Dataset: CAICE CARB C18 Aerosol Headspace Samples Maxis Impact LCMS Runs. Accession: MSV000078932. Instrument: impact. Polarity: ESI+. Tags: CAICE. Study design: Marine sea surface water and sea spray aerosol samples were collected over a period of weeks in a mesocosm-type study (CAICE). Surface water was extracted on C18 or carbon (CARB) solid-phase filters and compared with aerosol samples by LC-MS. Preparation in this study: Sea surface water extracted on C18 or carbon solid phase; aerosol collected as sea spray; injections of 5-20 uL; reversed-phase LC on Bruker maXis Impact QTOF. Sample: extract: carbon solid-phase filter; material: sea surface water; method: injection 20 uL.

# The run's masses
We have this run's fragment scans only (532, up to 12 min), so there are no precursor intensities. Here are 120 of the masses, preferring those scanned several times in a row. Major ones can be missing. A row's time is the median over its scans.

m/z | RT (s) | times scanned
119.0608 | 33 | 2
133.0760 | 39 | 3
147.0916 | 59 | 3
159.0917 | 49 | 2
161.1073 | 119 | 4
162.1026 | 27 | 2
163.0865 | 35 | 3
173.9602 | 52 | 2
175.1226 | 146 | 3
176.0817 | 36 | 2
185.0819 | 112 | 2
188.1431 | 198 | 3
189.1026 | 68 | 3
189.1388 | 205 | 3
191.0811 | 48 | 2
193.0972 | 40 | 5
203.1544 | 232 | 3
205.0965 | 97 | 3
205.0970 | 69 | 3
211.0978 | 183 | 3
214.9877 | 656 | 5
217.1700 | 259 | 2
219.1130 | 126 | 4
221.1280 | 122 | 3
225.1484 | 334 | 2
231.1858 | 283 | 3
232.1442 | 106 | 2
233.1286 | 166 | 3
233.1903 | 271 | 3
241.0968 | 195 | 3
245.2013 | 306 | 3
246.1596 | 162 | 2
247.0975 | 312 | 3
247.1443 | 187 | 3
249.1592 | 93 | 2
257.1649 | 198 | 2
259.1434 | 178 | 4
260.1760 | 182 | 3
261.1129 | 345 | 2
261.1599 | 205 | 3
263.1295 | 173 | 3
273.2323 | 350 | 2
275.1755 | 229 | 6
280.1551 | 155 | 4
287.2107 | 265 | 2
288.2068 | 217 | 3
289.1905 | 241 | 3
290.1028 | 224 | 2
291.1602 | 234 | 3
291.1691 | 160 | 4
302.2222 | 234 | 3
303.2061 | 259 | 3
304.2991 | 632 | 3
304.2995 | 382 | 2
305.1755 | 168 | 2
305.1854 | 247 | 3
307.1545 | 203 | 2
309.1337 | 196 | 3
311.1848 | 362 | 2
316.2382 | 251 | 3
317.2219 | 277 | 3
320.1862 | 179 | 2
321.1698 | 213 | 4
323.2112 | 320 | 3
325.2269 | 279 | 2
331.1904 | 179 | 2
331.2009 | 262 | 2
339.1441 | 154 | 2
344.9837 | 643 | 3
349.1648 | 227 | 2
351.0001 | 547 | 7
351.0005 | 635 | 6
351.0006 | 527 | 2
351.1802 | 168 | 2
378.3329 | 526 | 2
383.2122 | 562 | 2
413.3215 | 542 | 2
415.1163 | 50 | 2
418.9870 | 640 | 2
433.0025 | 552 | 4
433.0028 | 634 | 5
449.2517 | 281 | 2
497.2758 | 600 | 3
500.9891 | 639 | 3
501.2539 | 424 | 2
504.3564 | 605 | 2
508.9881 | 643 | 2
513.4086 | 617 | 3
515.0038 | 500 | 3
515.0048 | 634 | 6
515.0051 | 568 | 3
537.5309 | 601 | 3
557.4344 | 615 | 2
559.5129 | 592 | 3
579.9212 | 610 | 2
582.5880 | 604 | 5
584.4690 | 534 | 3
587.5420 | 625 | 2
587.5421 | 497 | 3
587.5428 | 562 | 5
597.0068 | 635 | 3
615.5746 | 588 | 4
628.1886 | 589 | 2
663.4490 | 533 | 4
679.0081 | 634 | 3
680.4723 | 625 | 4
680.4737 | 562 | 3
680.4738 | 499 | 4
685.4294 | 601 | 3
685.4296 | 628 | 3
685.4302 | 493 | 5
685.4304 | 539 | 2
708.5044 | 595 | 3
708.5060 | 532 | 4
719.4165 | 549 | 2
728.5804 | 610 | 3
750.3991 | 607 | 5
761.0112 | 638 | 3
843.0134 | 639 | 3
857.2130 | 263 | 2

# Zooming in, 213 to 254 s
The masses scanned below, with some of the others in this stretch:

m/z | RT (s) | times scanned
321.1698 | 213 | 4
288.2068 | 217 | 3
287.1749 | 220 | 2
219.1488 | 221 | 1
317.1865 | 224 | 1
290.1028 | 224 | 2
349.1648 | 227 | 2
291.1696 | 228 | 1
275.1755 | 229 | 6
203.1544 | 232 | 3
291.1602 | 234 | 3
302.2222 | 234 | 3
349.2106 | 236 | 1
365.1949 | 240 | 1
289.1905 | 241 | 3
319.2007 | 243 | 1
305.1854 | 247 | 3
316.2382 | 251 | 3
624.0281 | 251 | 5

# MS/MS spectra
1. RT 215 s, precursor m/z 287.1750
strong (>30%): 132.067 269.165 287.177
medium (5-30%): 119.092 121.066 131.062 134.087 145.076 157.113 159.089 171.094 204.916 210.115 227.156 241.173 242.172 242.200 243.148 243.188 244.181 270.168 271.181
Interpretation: Tentative composition C17H23N2O2+.
Peaks: 121.066: C8H9O+ | 131.062: C8H7N2+ | 145.076: C9H9N2+ | 171.094: C11H11N2+ | 227.156: C15H19N2+ (loss of C2H4O2) | 243.148: C15H19N2O+ (loss of C2H4O) | 243.188: C16H23N2+ (loss of CO2) | 269.165: C17H21N2O+ (loss of H2O) | 287.177: C17H23N2O2+ (precursor)

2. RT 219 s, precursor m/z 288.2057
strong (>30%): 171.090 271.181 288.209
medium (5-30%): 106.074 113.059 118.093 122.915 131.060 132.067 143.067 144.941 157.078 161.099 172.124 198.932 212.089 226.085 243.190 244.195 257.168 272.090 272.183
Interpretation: Tentative composition C17H26N3O+. Some main peaks are unassigned, so the spectrum may be mixed.

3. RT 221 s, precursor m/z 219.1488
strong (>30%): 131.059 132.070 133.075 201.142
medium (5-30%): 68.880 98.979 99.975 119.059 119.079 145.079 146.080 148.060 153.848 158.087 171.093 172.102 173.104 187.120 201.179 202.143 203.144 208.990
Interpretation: Ion formula C13H19N2O+; adduct and structure open. A better scan would help confirm this. Some main peaks are unassigned, so the spectrum may be mixed.

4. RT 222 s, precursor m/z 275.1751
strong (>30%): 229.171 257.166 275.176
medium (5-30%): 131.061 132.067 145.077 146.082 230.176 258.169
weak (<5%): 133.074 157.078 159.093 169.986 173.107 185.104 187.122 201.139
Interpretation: [M+H]+ of C16H22N2O2, probably 9-(1H-benzimidazol-2-yl)nonanoic acid, O=C(O)CCCCCCCCc1nc2ccccc2[nH]1.
Structure candidates for C16H22N2O2 [M+H]+, most likely first: 9-(1H-benzimidazol-2-yl)nonanoic acid, O=C(O)CCCCCCCCc1nc2ccccc2[nH]1 0.71 | not listed 0.29
Peaks: 131.061: C8H7N2+ (*Cc1nc2ccccc2[nH]1) | 145.077: C9H9N2+ (*CCc1nc2ccccc2[nH]1) | 159.093: C10H11N2+ (*CCCc1nc2ccccc2[nH]1) | 229.171: C15H21N2+ (loss of CH2O2) | 257.166: C16H21N2O+ (loss of H2O) | 275.176: C16H23N2O2+ (precursor)

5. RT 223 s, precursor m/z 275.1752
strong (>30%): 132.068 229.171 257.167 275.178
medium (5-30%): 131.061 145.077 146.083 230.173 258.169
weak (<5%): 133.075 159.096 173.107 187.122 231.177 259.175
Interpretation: [M+H]+ of C16H22N2O2, probably 9-(1H-benzimidazol-2-yl)nonanoic acid, O=C(O)CCCCCCCCc1nc2ccccc2[nH]1.
Structure candidates for C16H22N2O2 [M+H]+, most likely first: 9-(1H-benzimidazol-2-yl)nonanoic acid, O=C(O)CCCCCCCCc1nc2ccccc2[nH]1 0.71 | not listed 0.29
Peaks: 131.061: C8H7N2+ (*Cc1nc2ccccc2[nH]1) | 145.077: C9H9N2+ (*CCc1nc2ccccc2[nH]1) | 229.171: C15H21N2+ (loss of CH2O2) | 257.167: C16H21N2O+ (loss of H2O) | 275.178: C16H23N2O2+ (precursor)

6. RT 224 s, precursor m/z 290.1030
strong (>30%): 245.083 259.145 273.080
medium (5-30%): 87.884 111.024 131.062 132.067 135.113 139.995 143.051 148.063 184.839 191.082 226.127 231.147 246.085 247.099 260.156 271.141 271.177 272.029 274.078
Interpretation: Neutral losses: NH3 to 273.080, HNCO to 247.099, CH3NO to 245.083.

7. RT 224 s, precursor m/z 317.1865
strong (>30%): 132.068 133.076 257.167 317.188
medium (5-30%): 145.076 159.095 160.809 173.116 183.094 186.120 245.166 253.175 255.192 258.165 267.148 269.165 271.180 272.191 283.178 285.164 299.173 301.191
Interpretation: Neutral losses: CH4O to 285.164, CH2O2 to 271.180, C2H4O2 to 257.167.

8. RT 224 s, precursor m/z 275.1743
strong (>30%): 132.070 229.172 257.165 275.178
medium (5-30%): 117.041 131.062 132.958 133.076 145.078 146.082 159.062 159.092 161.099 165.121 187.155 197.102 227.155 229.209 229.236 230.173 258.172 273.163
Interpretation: C16H23N2O2+; most likely C16H22N2O2 as [M+H]+. No structure assigned. A better scan would help confirm this.
Peaks: 131.062: C8H7N2+ | 159.092: C10H11N2+ | 227.155: C15H19N2+ (loss of CH4O2) | 229.172: C15H21N2+ (loss of CH2O2) | 257.165: C16H21N2O+ (loss of H2O) | 275.178: C16H23N2O2+ (precursor)

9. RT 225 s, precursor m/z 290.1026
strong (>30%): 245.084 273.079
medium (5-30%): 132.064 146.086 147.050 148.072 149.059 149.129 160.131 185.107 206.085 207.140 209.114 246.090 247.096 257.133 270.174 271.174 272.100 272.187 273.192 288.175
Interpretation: Tentative composition C16H12N5O+.

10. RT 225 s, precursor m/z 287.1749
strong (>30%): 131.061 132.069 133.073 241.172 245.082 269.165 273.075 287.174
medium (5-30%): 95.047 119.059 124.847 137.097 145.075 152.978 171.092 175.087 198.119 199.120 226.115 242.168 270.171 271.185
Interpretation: C17H23N2O2+; most likely C17H22N2O2 as [M+H]+. No structure assigned.

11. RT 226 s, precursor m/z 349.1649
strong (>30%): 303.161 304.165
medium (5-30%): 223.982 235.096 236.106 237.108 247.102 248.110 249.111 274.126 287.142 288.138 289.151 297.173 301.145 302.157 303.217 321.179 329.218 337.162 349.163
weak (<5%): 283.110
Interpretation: Candidate ion formulas, none certain: C20H21N4O2+ 0.22. Neutral losses: CH2O2 to 303.161.

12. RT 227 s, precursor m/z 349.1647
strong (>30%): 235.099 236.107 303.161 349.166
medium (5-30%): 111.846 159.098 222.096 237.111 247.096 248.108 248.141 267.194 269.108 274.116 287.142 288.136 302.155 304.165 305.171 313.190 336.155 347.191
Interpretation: Candidate ion formulas, none certain: C20H21N4O2+ 0.36. Neutral losses: HCl to 313.190, CH2O2 to 303.161.

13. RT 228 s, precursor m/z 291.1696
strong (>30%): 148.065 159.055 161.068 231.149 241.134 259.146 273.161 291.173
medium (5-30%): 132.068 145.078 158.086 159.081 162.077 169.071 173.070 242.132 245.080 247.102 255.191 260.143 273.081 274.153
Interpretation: Tentative composition C16H23N2O3+.

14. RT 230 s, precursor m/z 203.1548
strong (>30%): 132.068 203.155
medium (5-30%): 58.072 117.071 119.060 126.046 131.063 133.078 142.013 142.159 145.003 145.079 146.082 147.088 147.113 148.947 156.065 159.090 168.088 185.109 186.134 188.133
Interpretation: Tentative composition C13H19N2+.
Structure candidates for C13H18N2 [M+H]+, most likely first: 2-hexyl-1H-benzimidazole, CCCCCCc1nc2ccccc2[nH]1 0.17 | not listed 0.83
Peaks: 117.071: C9H9+ (loss of C4H10N2) | 119.060: C7H7N2+ (loss of C6H12) | 133.078: C8H9N2+ (loss of C5H10) | 159.090: C10H11N2+ (loss of C3H8) | 203.155: C13H19N2+ (precursor)

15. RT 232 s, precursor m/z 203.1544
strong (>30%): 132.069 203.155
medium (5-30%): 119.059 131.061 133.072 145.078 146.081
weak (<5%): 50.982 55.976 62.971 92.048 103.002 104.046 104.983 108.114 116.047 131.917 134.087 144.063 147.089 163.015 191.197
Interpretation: C13H19N2+; most likely C13H18N2 as [M+H]+. No structure assigned. A better scan would help confirm this.
Structure candidates for C13H18N2 [M+H]+, most likely first: 2-hexyl-1H-benzimidazole, CCCCCCc1nc2ccccc2[nH]1 0.17 | not listed 0.83
Peaks: 119.059: C7H7N2+ (loss of C6H12) | 131.061: C8H7N2+ (loss of C5H12) | 145.078: C9H9N2+ (loss of C4H10) | 203.155: C13H19N2+ (precursor)

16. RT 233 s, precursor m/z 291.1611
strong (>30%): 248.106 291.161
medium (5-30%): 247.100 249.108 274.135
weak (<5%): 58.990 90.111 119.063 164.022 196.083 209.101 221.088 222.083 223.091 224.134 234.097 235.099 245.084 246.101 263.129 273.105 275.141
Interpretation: C18H19N4+; most likely C18H18N4 as [M+H]+. No structure assigned.
Structure candidates for C18H18N4 [M+H]+, most likely first: spiro[1,3-dihydroimidazo[4,5-b]phenazine-2,1'-cyclohexane], c1ccc2nc3cc4c(cc3nc2c1)NC1(CCCCC1)N4 0.23 | not listed 0.77
Peaks: 235.099: C14H11N4+ (loss of C4H8) | 246.101: C16H12N3+ (loss of C2H7N) | 247.100: C15H11N4+ (loss of C3H8) | 263.129: C16H15N4+ (loss of C2H4) | 274.135: C18H16N3+ (loss of NH3) | 291.161: C18H19N4+ (precursor)

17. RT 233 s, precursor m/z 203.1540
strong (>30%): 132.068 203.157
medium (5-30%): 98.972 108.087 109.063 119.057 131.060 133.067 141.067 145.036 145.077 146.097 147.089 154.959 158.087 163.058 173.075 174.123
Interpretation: C13H19N2+; most likely C13H18N2 as [M+H]+. No structure assigned.

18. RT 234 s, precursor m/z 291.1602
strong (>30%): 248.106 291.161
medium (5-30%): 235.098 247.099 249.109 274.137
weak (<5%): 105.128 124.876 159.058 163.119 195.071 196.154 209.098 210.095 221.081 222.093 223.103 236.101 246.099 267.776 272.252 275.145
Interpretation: Likely metal adduct ion. A better scan would help confirm this.

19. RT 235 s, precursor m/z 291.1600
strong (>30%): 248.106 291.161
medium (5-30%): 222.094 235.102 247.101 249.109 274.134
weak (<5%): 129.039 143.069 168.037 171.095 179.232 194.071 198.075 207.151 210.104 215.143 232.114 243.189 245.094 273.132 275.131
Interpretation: C18H19N4+; most likely C18H18N4 as [M+H]+. No structure assigned. A better scan would help confirm this.
Structure candidates for C18H18N4 [M+H]+, most likely first: spiro[1,3-dihydroimidazo[4,5-b]phenazine-2,1'-cyclohexane], c1ccc2nc3cc4c(cc3nc2c1)NC1(CCCCC1)N4 0.19 | not listed 0.81
Peaks: 194.071: C12H8N3+ (loss of C6H11N) | 210.104: C13H12N3+ (loss of C5H7N) | 232.114: C17H14N+ (loss of CH5N3) | 247.101: C15H11N4+ (loss of C3H8) | 274.134: C18H16N3+ (loss of NH3) | 275.131: C17H15N4+ (loss of CH4) | 291.161: C18H19N4+ (precursor)

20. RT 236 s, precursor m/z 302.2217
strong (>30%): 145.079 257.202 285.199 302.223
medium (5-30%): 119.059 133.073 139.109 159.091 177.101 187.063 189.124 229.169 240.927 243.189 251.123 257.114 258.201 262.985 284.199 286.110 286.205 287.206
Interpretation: C18H28N3O+; most likely C18H27N3O as [M+H]+. No structure assigned. A better scan would help confirm this.
Structure candidates for C18H27N3O [M+H]+, most likely first: NC(=O)CCCCCCCCCCc1nc2ccccc2[nH]1 (in silico) 0.17 | not listed 0.83
Peaks: 119.059: C7H7N2+ | 159.091: C10H11N2+ | 177.101: C10H13N2O+ | 229.169: C15H21N2+ (loss of C3H7NO) | 257.202: C17H25N2+ (loss of CH3NO) | 285.199: C18H25N2O+ (loss of NH3) | 302.223: C18H28N3O+ (precursor)

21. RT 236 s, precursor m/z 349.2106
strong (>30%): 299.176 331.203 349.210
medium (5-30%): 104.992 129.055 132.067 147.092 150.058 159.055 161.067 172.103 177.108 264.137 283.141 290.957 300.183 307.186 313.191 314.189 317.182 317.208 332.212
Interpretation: Tentative composition C19H29N2O4+.
Peaks: 129.055: C6H9O3+ | 132.067: C5H10NO3+ | 147.092: C9H11N2+ | 159.055: C9H7N2O+ | 264.137: C18H18NO+ | 299.176: C18H23N2O2+ | 313.191: C19H25N2O2+ (loss of 2 H2O) | 331.203: C19H27N2O3+ (loss of H2O) | 349.210: C19H29N2O4+ (precursor)

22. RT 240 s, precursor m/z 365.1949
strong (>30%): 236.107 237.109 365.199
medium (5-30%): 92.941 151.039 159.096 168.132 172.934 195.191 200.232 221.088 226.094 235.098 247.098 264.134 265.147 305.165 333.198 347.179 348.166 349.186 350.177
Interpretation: Tentative composition C21H25N4O2+.
Peaks: 235.098: C14H11N4+ | 236.107: C16H14NO+ | 247.098: C15H11N4+ | 265.147: C16H17N4+ | 305.165: C20H21N2O+ (loss of CH4N2O) | 365.199: C21H25N4O2+ (precursor)

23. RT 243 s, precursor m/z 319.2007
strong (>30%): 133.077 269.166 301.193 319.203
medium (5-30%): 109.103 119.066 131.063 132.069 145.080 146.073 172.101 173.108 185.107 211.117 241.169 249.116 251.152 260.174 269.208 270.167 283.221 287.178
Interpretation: Tentative composition C18H27N2O3+. A better scan would help confirm this.
Peaks: 133.077: C8H9N2+ | 173.108: C11H13N2+ | 185.107: C12H13N2+ | 241.169: C16H21N2+ (loss of C2H6O3) | 269.166: C17H21N2O+ | 287.178: C17H23N2O2+ (loss of CH4O) | 301.193: C18H25N2O2+ (loss of H2O) | 319.203: C18H27N2O3+ (precursor)

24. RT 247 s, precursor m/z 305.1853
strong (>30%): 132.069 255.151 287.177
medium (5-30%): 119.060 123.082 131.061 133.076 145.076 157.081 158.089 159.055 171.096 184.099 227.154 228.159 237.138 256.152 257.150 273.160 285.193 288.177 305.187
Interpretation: C17H25N2O3+; most likely C17H24N2O3 as [M+H]+. No structure assigned.
Peaks: 119.060: C7H7N2+ | 123.082: C8H11O+ | 131.061: C8H7N2+ | 133.076: C8H9N2+ | 145.076: C9H9N2+ | 159.055: C9H7N2O+ | 227.154: C15H19N2+ (loss of C2H6O3) | 237.138: C16H17N2+ | 255.151: C16H19N2O+ | 273.160: C16H21N2O2+ (loss of CH4O) | 287.177: C17H23N2O2+ (loss of H2O) | 305.187: C17H25N2O3+ (precursor)

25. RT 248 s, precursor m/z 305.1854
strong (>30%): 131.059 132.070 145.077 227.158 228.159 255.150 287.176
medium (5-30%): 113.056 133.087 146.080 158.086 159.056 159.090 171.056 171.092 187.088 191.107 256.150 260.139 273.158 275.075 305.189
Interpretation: Tentative composition C17H25N2O3+.
Peaks: 131.059: C8H7N2+ | 145.077: C9H9N2+ | 159.056: C9H7N2O+ | 159.090: C10H11N2+ | 171.092: C11H11N2+ | 187.088: C11H11N2O+ | 191.107: C12H15O2+ | 228.159: C12H22NO3+ (loss of C5H3N) | 255.150: C16H19N2O+ | 273.158: C16H21N2O2+ (loss of CH4O) | 287.176: C17H23N2O2+ (loss of H2O) | 305.189: C17H25N2O3+ (precursor)

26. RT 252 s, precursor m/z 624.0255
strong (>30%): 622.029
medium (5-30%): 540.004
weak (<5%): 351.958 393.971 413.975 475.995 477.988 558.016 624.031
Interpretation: Likely inorganic or metal-containing ion. A better scan would help confirm this.

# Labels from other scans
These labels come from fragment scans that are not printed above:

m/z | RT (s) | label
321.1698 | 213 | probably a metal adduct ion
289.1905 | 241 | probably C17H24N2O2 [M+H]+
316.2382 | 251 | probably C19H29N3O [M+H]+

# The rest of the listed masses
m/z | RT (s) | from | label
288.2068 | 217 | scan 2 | tentatively C17H26N3O+ (the spectrum may be mixed)
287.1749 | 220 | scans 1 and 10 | probably C17H22N2O2 [M+H]+
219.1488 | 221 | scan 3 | probably C13H19N2O+ (the spectrum may be mixed)
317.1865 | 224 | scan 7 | no label
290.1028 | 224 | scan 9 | tentatively C16H12N5O+
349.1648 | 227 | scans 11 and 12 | no label
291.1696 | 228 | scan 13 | tentatively C16H23N2O3+
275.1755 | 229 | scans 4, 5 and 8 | likely 9-(1H-benzimidazol-2-yl)nonanoic acid, C16H22N2O2 [M+H]+
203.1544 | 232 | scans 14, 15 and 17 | probably C13H18N2 [M+H]+
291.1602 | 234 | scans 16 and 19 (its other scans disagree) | probably C18H18N4 [M+H]+
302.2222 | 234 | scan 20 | probably C18H27N3O [M+H]+
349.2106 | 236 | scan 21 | tentatively C19H29N2O4+
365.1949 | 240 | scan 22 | tentatively C21H25N4O2+
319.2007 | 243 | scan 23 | tentatively C18H27N2O3+
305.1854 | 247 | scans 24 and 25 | probably C17H24N2O3 [M+H]+
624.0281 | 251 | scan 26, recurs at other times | probably an inorganic or metal-containing ion (perhaps background, or a peak's tail)